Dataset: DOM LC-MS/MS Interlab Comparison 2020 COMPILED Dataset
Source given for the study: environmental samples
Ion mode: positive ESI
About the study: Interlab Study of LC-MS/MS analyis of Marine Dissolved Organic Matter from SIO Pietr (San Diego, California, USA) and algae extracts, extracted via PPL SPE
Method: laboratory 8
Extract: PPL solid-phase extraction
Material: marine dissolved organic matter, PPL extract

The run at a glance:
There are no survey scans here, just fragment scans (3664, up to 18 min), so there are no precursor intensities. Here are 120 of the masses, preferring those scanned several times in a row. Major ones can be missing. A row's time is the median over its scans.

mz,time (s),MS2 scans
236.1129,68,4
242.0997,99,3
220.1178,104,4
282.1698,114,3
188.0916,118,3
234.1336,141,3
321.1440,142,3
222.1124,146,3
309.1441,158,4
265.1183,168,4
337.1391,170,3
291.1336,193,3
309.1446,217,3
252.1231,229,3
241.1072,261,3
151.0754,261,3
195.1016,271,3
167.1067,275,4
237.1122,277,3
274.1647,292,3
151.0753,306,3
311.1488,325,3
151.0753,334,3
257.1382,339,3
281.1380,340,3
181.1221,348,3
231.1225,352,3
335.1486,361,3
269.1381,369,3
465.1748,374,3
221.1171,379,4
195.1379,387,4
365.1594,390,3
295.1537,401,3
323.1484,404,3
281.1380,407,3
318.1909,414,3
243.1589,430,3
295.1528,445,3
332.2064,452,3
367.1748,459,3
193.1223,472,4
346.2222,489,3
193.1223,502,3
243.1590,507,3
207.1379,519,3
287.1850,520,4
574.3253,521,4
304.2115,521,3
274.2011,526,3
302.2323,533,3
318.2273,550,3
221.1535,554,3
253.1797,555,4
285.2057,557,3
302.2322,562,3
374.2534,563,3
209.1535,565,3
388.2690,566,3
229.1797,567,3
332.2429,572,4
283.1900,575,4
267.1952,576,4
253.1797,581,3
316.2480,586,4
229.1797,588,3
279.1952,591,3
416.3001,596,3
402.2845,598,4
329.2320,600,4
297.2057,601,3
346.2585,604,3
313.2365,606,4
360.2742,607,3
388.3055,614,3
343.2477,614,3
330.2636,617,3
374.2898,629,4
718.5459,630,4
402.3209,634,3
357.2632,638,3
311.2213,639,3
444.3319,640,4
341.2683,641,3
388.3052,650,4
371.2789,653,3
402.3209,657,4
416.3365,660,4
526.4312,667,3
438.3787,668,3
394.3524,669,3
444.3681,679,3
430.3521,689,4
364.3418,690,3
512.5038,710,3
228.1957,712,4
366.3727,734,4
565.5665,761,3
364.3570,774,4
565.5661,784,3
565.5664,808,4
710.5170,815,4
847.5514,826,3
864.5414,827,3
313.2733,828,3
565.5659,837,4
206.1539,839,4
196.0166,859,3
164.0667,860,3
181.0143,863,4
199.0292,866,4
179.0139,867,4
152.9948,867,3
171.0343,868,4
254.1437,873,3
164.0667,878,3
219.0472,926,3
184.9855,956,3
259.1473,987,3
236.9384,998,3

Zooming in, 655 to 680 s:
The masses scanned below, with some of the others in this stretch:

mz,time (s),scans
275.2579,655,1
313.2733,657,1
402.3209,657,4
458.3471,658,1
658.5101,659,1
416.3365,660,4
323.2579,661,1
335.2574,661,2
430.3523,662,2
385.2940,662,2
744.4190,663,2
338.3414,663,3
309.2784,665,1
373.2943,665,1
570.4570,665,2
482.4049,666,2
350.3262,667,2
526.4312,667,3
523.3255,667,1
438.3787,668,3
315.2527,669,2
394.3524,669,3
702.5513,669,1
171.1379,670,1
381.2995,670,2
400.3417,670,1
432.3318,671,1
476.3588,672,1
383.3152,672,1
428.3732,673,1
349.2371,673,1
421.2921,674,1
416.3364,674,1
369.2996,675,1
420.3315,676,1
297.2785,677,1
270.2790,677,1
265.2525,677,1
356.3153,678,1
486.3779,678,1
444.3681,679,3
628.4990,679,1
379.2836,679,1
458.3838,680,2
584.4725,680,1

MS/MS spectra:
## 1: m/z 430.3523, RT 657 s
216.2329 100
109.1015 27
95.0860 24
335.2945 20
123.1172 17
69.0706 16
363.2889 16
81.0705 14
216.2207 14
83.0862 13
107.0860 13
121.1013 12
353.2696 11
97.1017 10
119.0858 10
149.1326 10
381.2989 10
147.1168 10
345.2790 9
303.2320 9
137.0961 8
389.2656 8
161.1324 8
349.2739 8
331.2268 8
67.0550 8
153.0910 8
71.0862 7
Ion formula C24H48NO5+; adduct and structure open.
Annotated peaks:
67.0550 C5H7+
69.0706 C5H9+
71.0862 C5H11+
81.0705 C6H9+
83.0862 C6H11+
95.0860 C7H11+
97.1017 C7H13+
107.0860 C8H11+
109.1015 C8H13+
119.0858 C9H11+
121.1013 C9H13+
123.1172 C9H15+
137.0961 C9H13O+
147.1168 C11H15+
149.1326 C11H17+
153.0910 C9H13O2+
161.1324 C12H17+
216.2329 C13H30NO+
335.2945 C22H39O2+
345.2790 C23H37O2+
349.2739 C22H37O3+
353.2696 C21H37O4+

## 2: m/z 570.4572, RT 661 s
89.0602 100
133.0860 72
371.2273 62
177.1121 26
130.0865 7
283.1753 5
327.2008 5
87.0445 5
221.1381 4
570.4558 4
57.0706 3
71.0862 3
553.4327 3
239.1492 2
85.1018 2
Likely formula C29H60O9 ([M+NH4]+, ion C29H64NO9+).
Candidates for C29H60O9 [M+NH4]+, with the chance of each:
CCCCCCCCCCCC(C)OCCOCCOCCOCCOCCOCCOCCOCCO: 26%
CCCCCCCCCCCCCOCCOCCOCCOCCOCCOCCOCCOCCO: 14%
CCCCCCCCCCC(CC)OCCOCCOCCOCCOCCOCCOCCOCCO (in silico): 4%
CCCCCCC(CCCCCC)OCCOCCOCCOCCOCCOCCOCCOCCO (in silico): 3%
none of these: 53%
Annotated peaks:
87.0445 C4H7O2+
89.0602 C4H9O2+
133.0860 C6H13O3+
177.1121 C8H17O4+
221.1381 C10H21O5+
283.1753 C12H27O7+
371.2273 C16H35O9+
570.4558 C29H64NO9+ precursor

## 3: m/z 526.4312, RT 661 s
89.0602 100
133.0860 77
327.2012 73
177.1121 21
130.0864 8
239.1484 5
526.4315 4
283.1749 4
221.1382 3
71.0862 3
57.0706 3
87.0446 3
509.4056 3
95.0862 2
Likely formula C27H56O8 ([M+NH4]+, ion C27H60NO8+). Class: Organooxygen compounds.
Candidates for C27H56O8 [M+NH4]+, with the chance of each:
CCCCCCCCCCCCCOCCOCCOCCOCCOCCOCCOCCO: 19%
CCCCCCCCCCCC(C)OCCOCCOCCOCCOCCOCCOCCO (in silico): 10%
none of these: 71%
Annotated peaks:
327.2012 C14H31O8+
526.4315 C27H60NO8+ precursor

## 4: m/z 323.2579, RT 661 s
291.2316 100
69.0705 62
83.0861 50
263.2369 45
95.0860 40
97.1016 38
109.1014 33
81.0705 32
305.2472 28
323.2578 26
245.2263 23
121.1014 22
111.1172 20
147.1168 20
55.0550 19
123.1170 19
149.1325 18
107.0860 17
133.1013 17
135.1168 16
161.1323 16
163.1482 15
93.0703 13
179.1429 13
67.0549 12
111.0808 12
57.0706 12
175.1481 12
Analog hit: FA 18:1;O methyl ester | [M+H-H2O]+ | delta +27.9949 | +CO. That gives C20H35O3+. The scaffold is a hypothesis.
Annotated peaks:
55.0550 C4H7+
57.0706 C4H9+
67.0549 C5H7+
69.0705 C5H9+
81.0705 C6H9+
83.0861 C6H11+
93.0703 C7H9+
95.0860 C7H11+
97.1016 C7H13+
107.0860 C8H11+
109.1014 C8H13+
111.0808 C7H11O+
111.1172 C8H15+
121.1014 C9H13+
123.1170 C9H15+
133.1013 C10H13+
135.1168 C10H15+
147.1168 C11H15+
149.1325 C11H17+
161.1323 C12H17+
163.1482 C12H19+
175.1481 C13H19+
179.1429 C12H19O+
245.2263 C18H29+
263.2369 C18H31O+
291.2316 C19H31O2+
323.2578 C20H35O3+ precursor

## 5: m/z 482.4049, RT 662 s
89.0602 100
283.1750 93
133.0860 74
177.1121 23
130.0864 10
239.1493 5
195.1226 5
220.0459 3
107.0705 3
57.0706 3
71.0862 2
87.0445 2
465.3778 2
Likely formula C25H52O7 ([M+NH4]+, ion C25H56NO7+). Class: Organooxygen compounds.
Candidates for C25H52O7 [M+NH4]+, with the chance of each:
CCCCCCCCCCCCCOCCOCCOCCOCCOCCOCCO: 28%
CCCCCCCCCCCC(C)OCCOCCOCCOCCOCCOCCO (in silico): 6%
none of these: 66%
Annotated peaks:
195.1226 C8H19O5+
239.1493 C10H23O6+
283.1750 C12H27O7+

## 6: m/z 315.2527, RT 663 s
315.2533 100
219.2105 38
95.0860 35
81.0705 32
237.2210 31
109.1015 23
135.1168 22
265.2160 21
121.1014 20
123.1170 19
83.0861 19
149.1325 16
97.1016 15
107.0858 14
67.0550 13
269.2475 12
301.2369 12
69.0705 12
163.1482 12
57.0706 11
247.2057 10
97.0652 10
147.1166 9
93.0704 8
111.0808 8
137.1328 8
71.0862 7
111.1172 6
Likely formula C18H34O4 ([M+H]+, ion C18H35O4+).
Annotated peaks:
57.0706 C4H9+
67.0550 C5H7+
69.0705 C5H9+
71.0862 C5H11+
81.0705 C6H9+
83.0861 C6H11+
93.0704 C7H9+
95.0860 C7H11+
97.0652 C6H9O+
97.1016 C7H13+
107.0858 C8H11+
109.1015 C8H13+
111.0808 C7H11O+
111.1172 C8H15+
121.1014 C9H13+
123.1170 C9H15+
135.1168 C10H15+
137.1328 C10H17+
147.1166 C11H15+
149.1325 C11H17+
163.1482 C12H19+
219.2105 C16H27+
237.2210 C16H29O+
247.2057 C17H27O+
265.2160 C17H29O2+
269.2475 C17H33O2+
315.2533 C18H35O4+ precursor

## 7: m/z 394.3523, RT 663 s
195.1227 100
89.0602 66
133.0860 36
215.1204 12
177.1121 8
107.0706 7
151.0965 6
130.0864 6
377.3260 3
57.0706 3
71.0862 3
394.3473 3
Likely formula C21H44O5 ([M+NH4]+, ion C21H48NO5+). Class: Organooxygen compounds.
Candidates for C21H44O5 [M+NH4]+, with the chance of each:
2-[2-[2-(2-tridecoxyethoxy)ethoxy]ethoxy]ethanol, CCCCCCCCCCCCCOCCOCCOCCOCCO: 13%
2-[2-[2-(2-tridecan-7-yloxyethoxy)ethoxy]ethoxy]ethanol, CCCCCCC(CCCCCC)OCCOCCOCCOCCO: 6%
CCCCCCCCCCCC(C)OCCOCCOCCOCCO (in silico): 4%
none of these: 77%
Annotated peaks:
107.0706 C4H11O3+
151.0965 C6H15O4+
195.1227 C8H19O5+

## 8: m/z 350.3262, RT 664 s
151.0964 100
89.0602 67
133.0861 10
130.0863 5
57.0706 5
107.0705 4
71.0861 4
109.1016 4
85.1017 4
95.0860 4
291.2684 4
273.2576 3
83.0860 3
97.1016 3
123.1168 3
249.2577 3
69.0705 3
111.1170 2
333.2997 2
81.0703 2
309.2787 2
Likely formula C19H40O4 ([M+NH4]+, ion C19H44NO4+). Class: Organooxygen compounds.
Candidates for C19H40O4 [M+NH4]+, with the chance of each:
2-[2-(2-tridecoxyethoxy)ethoxy]ethanol, CCCCCCCCCCCCCOCCOCCOCCO: 50%
none of these: 50%
Annotated peaks:
57.0706 C4H9+
71.0861 C5H11+
85.1017 C6H13+
95.0860 C7H11+
107.0705 C4H11O3+
109.1016 C8H13+
151.0964 C6H15O4+

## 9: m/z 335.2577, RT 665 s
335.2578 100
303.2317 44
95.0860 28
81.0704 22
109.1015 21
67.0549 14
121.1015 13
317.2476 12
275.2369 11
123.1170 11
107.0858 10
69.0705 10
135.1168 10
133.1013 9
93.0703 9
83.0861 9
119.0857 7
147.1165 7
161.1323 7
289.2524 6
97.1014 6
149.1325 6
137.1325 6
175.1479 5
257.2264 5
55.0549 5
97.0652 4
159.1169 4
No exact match. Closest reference: Isomuronic acid, CC(=O)CCCCCCCCCCCCCC1OC(=O)C(C)=C1C(=O)O ([M+H]+ 367.2479), shifted by -31.9898 (-O2). That gives C21H34O3 ([M+H]+). Likely change: two oxygens fewer. The scaffold is a hypothesis.
Annotated peaks:
55.0549 C4H7+
67.0549 C5H7+
69.0705 C5H9+
81.0704 C6H9+
83.0861 C6H11+
93.0703 C7H9+
95.0860 C7H11+
97.1014 C7H13+
107.0858 C8H11+
109.1015 C8H13+
119.0857 C9H11+
121.1015 C9H13+
123.1170 C9H15+
133.1013 C10H13+
135.1168 C10H15+
137.1325 C10H17+
147.1165 C11H15+
149.1325 C11H17+
159.1169 C12H15+
161.1323 C12H17+
175.1479 C13H19+
275.2369 C19H31O+
289.2524 C20H33O+
303.2317 C20H31O2+
317.2476 C21H33O2+
335.2578 C21H35O3+ precursor

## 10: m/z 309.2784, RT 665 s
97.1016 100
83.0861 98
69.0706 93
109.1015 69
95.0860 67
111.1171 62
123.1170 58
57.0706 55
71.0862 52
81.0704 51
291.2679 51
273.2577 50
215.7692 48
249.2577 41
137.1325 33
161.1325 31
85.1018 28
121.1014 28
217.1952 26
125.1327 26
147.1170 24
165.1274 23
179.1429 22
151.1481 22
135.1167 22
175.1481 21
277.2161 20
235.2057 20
Ion formula C20H37O2+; adduct and structure open. Class: Fatty Acyls. Possibly formed in the source.
Annotated peaks:
57.0706 C4H9+
69.0706 C5H9+
71.0862 C5H11+
81.0704 C6H9+
83.0861 C6H11+
85.1018 C6H13+
95.0860 C7H11+
97.1016 C7H13+
109.1015 C8H13+
111.1171 C8H15+
121.1014 C9H13+
123.1170 C9H15+
125.1327 C9H17+
135.1167 C10H15+
137.1325 C10H17+
147.1170 C11H15+
151.1481 C11H19+
161.1325 C12H17+
165.1274 C11H17O+
179.1429 C12H19O+
235.2057 C16H27O+
249.2577 C18H33+
273.2577 C20H33+

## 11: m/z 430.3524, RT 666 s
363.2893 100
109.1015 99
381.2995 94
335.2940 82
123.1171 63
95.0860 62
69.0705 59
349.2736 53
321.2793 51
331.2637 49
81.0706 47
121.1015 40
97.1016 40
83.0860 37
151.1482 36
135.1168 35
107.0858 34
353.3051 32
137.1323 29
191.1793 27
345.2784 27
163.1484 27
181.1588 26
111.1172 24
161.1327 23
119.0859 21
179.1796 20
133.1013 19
Likely formula C24H44O5 ([M+NH4]+, ion C24H48NO5+).
Annotated peaks:
69.0705 C5H9+
81.0706 C6H9+
83.0860 C6H11+
95.0860 C7H11+
97.1016 C7H13+
107.0858 C8H11+
109.1015 C8H13+
111.1172 C8H15+
119.0859 C9H11+
121.1015 C9H13+
123.1171 C9H15+
133.1013 C10H13+
135.1168 C10H15+
137.1323 C10H17+
151.1482 C11H19+
161.1327 C12H17+
163.1484 C12H19+
179.1796 C13H23+
181.1588 C12H21O+
191.1793 C14H23+
321.2793 C21H37O2+
331.2637 C22H35O2+
349.2736 C22H37O3+
353.3051 C22H41O3+
363.2893 C23H39O3+

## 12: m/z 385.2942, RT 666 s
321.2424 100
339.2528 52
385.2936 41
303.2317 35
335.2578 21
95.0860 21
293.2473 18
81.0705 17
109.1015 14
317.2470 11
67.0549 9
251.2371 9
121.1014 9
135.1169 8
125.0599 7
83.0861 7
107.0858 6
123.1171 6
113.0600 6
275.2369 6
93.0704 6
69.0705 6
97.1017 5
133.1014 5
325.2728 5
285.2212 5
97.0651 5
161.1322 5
Ion formula C22H41O5+; adduct and structure open.
Annotated peaks:
67.0549 C5H7+
69.0705 C5H9+
81.0705 C6H9+
83.0861 C6H11+
93.0704 C7H9+
95.0860 C7H11+
97.0651 C6H9O+
97.1017 C7H13+
107.0858 C8H11+
109.1015 C8H13+
113.0600 C6H9O2+
121.1014 C9H13+
123.1171 C9H15+
125.0599 C7H9O2+
133.1014 C10H13+
135.1169 C10H15+
161.1322 C12H17+
251.2371 C17H31O+
275.2369 C19H31O+
285.2212 C20H29O+
293.2473 C19H33O2+
303.2317 C20H31O2+
321.2424 C20H33O3+
335.2578 C21H35O3+
339.2528 C20H35O4+
385.2936 C22H41O5+ precursor

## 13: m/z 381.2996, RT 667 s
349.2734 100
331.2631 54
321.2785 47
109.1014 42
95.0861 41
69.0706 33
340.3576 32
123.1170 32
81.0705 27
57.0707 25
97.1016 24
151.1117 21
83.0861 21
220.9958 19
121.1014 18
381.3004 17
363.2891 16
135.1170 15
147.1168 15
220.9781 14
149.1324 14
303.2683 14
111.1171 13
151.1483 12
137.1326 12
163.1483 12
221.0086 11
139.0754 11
Ion formula C23H41O4+; adduct and structure open.
Annotated peaks:
57.0707 C4H9+
69.0706 C5H9+
81.0705 C6H9+
83.0861 C6H11+
95.0861 C7H11+
97.1016 C7H13+
109.1014 C8H13+
111.1171 C8H15+
121.1014 C9H13+
123.1170 C9H15+
135.1170 C10H15+
137.1326 C10H17+
139.0754 C8H11O2+
147.1168 C11H15+
149.1324 C11H17+
151.1117 C10H15O+
151.1483 C11H19+
163.1483 C12H19+
303.2683 C21H35O+
321.2785 C21H37O2+
331.2631 C22H35O2+
349.2734 C22H37O3+
363.2891 C23H39O3+
381.3004 C23H41O4+ precursor

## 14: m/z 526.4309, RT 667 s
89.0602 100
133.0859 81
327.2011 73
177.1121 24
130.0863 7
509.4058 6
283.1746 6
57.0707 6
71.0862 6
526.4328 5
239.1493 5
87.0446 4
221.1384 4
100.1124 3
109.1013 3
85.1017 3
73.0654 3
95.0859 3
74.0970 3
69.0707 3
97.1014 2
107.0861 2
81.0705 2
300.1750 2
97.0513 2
Likely formula C27H56O8 ([M+NH4]+, ion C27H60NO8+). Class: Organooxygen compounds.
Candidates for C27H56O8 [M+NH4]+, with the chance of each:
CCCCCCCCCCCCCOCCOCCOCCOCCOCCOCCOCCO: 19%
CCCCCCCCCCCC(C)OCCOCCOCCOCCOCCOCCOCCO (in silico): 10%
none of these: 71%
Annotated peaks:
57.0707 C4H9+
71.0862 C5H11+
87.0446 C4H7O2+
239.1493 C10H23O6+
327.2011 C14H31O8+
509.4058 C27H57O8+
526.4328 C27H60NO8+ precursor

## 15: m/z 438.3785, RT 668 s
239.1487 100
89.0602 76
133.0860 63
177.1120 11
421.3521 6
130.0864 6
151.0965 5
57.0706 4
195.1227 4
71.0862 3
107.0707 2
Likely formula C23H48O6 ([M+NH4]+, ion C23H52NO6+).
Candidates for C23H48O6 [M+NH4]+, with the chance of each:
2-[2-[2-[2-(2-tridecoxyethoxy)ethoxy]ethoxy]ethoxy]ethanol, CCCCCCCCCCCCCOCCOCCOCCOCCOCCO: 22%
CCCCCCCCCCCC(C)OCCOCCOCCOCCOCCO (in silico): 5%
none of these: 73%
Annotated peaks:
151.0965 C6H15O4+
239.1487 C10H23O6+
421.3521 C23H49O6+

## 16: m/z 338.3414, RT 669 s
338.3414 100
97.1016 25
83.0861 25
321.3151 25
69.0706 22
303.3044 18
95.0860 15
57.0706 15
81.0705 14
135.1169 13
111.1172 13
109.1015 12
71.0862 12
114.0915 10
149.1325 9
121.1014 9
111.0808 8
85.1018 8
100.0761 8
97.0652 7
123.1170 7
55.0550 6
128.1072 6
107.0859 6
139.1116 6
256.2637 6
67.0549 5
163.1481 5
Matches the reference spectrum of FA 22:1 amide: C22H43NO, ion [M+H]+. Class: fatty acid amide.
Annotated peaks:
55.0550 C4H7+
57.0706 C4H9+
67.0549 C5H7+
69.0706 C5H9+
71.0862 C5H11+
81.0705 C6H9+
83.0861 C6H11+
85.1018 C6H13+
95.0860 C7H11+
97.0652 C6H9O+
97.1016 C7H13+
100.0761 C5H10NO+
107.0859 C8H11+
109.1015 C8H13+
111.0808 C7H11O+
111.1172 C8H15+
114.0915 C6H12NO+
121.1014 C9H13+
123.1170 C9H15+
128.1072 C7H14NO+
135.1169 C10H15+
139.1116 C9H15O+
149.1325 C11H17+
163.1481 C12H19+
303.3044 C22H39+
321.3151 C22H41O+
338.3414 C22H44NO+ precursor

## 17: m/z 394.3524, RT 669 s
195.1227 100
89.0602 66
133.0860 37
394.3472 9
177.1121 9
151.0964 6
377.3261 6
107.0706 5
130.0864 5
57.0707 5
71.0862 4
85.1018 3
Likely formula C21H44O5 ([M+NH4]+, ion C21H48NO5+). Class: Organooxygen compounds.
Candidates for C21H44O5 [M+NH4]+, with the chance of each:
2-[2-[2-(2-tridecoxyethoxy)ethoxy]ethoxy]ethanol, CCCCCCCCCCCCCOCCOCCOCCOCCO: 13%
2-[2-[2-(2-tridecan-7-yloxyethoxy)ethoxy]ethoxy]ethanol, CCCCCCC(CCCCCC)OCCOCCOCCOCCO: 6%
CCCCCCCCCCCC(C)OCCOCCOCCOCCO (in silico): 4%
none of these: 77%
Annotated peaks:
57.0707 C4H9+
107.0706 C4H11O3+
151.0964 C6H15O4+
195.1227 C8H19O5+
377.3261 C21H45O5+

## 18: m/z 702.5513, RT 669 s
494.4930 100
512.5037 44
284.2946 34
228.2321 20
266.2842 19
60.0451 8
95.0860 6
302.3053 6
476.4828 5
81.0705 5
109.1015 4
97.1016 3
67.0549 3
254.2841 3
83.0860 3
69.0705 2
Likely formula C39H75NO9 ([M+H]+, ion C39H76NO9+).
Annotated peaks:
60.0451 C2H6NO+
81.0705 C6H9+
95.0860 C7H11+
109.1015 C8H13+
228.2321 C14H30NO+
266.2842 C18H36N+
284.2946 C18H38NO+
302.3053 C18H40NO2+
476.4828 C32H62NO+
494.4930 C32H64NO2+
512.5037 C32H66NO3+

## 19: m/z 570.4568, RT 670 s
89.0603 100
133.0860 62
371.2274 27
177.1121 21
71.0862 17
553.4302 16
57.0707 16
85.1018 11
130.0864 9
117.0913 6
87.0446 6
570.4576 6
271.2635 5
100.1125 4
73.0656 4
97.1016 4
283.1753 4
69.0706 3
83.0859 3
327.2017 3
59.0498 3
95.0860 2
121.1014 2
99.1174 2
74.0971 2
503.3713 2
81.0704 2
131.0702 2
Ion formula C29H64NO9+; adduct and structure open. Class: Organooxygen compounds.
Annotated peaks:
57.0707 C4H9+
71.0862 C5H11+
85.1018 C6H13+
87.0446 C4H7O2+
89.0603 C4H9O2+
117.0913 C6H13O2+
133.0860 C6H13O3+
177.1121 C8H17O4+
271.2635 C17H35O2+
371.2274 C16H35O9+
570.4576 C29H64NO9+ precursor

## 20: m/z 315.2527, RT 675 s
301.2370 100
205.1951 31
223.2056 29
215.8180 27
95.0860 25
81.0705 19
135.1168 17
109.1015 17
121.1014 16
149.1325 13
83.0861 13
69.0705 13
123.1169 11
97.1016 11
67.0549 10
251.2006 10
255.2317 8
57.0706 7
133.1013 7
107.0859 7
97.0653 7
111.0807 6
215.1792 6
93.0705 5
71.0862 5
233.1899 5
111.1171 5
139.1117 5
Likely formula C18H34O4 ([M+H]+, ion C18H35O4+).
Annotated peaks:
57.0706 C4H9+
67.0549 C5H7+
69.0705 C5H9+
71.0862 C5H11+
81.0705 C6H9+
83.0861 C6H11+
93.0705 C7H9+
95.0860 C7H11+
97.0653 C6H9O+
97.1016 C7H13+
107.0859 C8H11+
109.1015 C8H13+
111.0807 C7H11O+
111.1171 C8H15+
121.1014 C9H13+
123.1169 C9H15+
133.1013 C10H13+
135.1168 C10H15+
139.1117 C9H15O+
149.1325 C11H17+
205.1951 C15H25+
215.1792 C16H23+
223.2056 C15H27O+
233.1899 C16H25O+
251.2006 C16H27O2+
255.2317 C16H31O2+
301.2370 C17H33O4+

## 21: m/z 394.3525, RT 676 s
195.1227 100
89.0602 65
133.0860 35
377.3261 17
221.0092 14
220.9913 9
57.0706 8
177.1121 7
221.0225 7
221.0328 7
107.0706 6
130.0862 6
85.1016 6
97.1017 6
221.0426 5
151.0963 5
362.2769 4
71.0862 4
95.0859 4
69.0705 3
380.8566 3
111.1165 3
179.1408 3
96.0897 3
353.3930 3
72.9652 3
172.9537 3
Likely formula C21H44O5 ([M+NH4]+, ion C21H48NO5+). Class: Organooxygen compounds.
Annotated peaks:
57.0706 C4H9+
71.0862 C5H11+
85.1016 C6H13+
97.1017 C7H13+
107.0706 C4H11O3+
151.0963 C6H15O4+
195.1227 C8H19O5+
377.3261 C21H45O5+

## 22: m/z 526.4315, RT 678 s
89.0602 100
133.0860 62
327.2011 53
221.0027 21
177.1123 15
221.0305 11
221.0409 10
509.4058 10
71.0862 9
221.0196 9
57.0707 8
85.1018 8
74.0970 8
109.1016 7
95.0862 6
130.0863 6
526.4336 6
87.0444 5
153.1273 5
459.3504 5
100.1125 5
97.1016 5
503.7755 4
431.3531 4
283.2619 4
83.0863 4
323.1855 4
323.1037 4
Likely formula C27H56O8 ([M+NH4]+, ion C27H60NO8+).
Candidates for C27H56O8 [M+NH4]+, with the chance of each:
CCCCCCCCCCCCCOCCOCCOCCOCCOCCOCCOCCO: 19%
CCCCCCCCCCCC(C)OCCOCCOCCOCCOCCOCCOCCO (in silico): 10%
none of these: 71%
Annotated peaks:
57.0707 C4H9+
71.0862 C5H11+
83.0863 C6H11+
85.1018 C6H13+
87.0444 C4H7O2+
95.0862 C7H11+
97.1016 C7H13+
109.1016 C8H13+
153.1273 C10H17O+
327.2011 C14H31O8+
509.4058 C27H57O8+
526.4336 C27H60NO8+ precursor

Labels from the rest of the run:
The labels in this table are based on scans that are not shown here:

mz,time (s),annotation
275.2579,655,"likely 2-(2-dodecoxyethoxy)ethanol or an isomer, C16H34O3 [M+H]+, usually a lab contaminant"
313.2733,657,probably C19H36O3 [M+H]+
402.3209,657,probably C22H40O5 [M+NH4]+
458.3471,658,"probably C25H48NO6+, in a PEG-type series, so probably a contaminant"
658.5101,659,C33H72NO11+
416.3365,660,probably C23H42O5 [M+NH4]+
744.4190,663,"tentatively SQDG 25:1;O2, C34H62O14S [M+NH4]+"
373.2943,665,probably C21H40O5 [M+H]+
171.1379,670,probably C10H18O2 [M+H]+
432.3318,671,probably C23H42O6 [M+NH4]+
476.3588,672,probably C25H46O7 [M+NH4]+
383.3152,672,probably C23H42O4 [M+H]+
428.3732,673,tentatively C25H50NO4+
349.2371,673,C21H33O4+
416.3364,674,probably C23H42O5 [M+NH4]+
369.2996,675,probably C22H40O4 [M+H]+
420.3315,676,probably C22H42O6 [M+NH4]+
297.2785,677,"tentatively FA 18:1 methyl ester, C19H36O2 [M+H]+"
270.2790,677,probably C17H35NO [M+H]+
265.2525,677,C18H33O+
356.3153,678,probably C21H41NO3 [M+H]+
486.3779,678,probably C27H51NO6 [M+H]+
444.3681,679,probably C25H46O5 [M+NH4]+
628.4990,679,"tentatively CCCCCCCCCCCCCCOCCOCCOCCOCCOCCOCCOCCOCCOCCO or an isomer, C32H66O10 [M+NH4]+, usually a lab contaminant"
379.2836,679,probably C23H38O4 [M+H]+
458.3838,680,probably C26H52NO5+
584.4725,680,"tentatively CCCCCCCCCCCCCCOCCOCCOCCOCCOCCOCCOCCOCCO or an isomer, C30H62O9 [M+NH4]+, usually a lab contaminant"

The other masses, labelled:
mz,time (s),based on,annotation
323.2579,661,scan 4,C20H35O3+
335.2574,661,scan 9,probably C21H34O3 [M+H]+
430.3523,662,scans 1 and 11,probably C24H44O5 [M+NH4]+
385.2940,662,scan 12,C22H41O5+
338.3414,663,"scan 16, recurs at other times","putatively FA 22:1 amide, C22H43NO [M+H]+, usually a lab contaminant (perhaps background, or a peak's tail)"
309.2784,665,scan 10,C20H37O2+
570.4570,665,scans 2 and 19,"probably C29H60O9 [M+NH4]+, in a PEG-type series, so probably a contaminant"
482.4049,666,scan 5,"probably C25H52O7 [M+NH4]+, in a PEG-type series, so probably a contaminant"
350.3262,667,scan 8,"probably C19H40O4 [M+NH4]+, in a PEG-type series, so probably a contaminant"
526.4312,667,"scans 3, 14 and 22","probably C27H56O8 [M+NH4]+, in a PEG-type series, so probably a contaminant"
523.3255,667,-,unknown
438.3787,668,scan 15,"probably C23H48O6 [M+NH4]+, in a PEG-type series, so probably a contaminant"
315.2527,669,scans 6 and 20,probably C18H34O4 [M+H]+
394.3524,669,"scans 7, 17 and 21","probably C21H44O5 [M+NH4]+, in a PEG-type series, so probably a contaminant"
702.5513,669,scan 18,probably C39H75NO9 [M+H]+
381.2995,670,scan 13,C23H41O4+
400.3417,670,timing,probably [M+NH4]+ of the molecule that gives 383.3152 (C23H42O4)
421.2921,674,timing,probably [M+Na]+ of the molecule that gives 416.3364 (C23H42O5)

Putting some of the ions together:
- At 672 s, 2 masses probably come from one molecule, C23H42O4: 383.3152 [M+H]+ and 400.3417 [M+NH4]+.
- At 674 s, 2 masses probably come from one molecule, C23H42O5: 416.3364 [M+NH4]+ and 421.2921 [M+Na]+.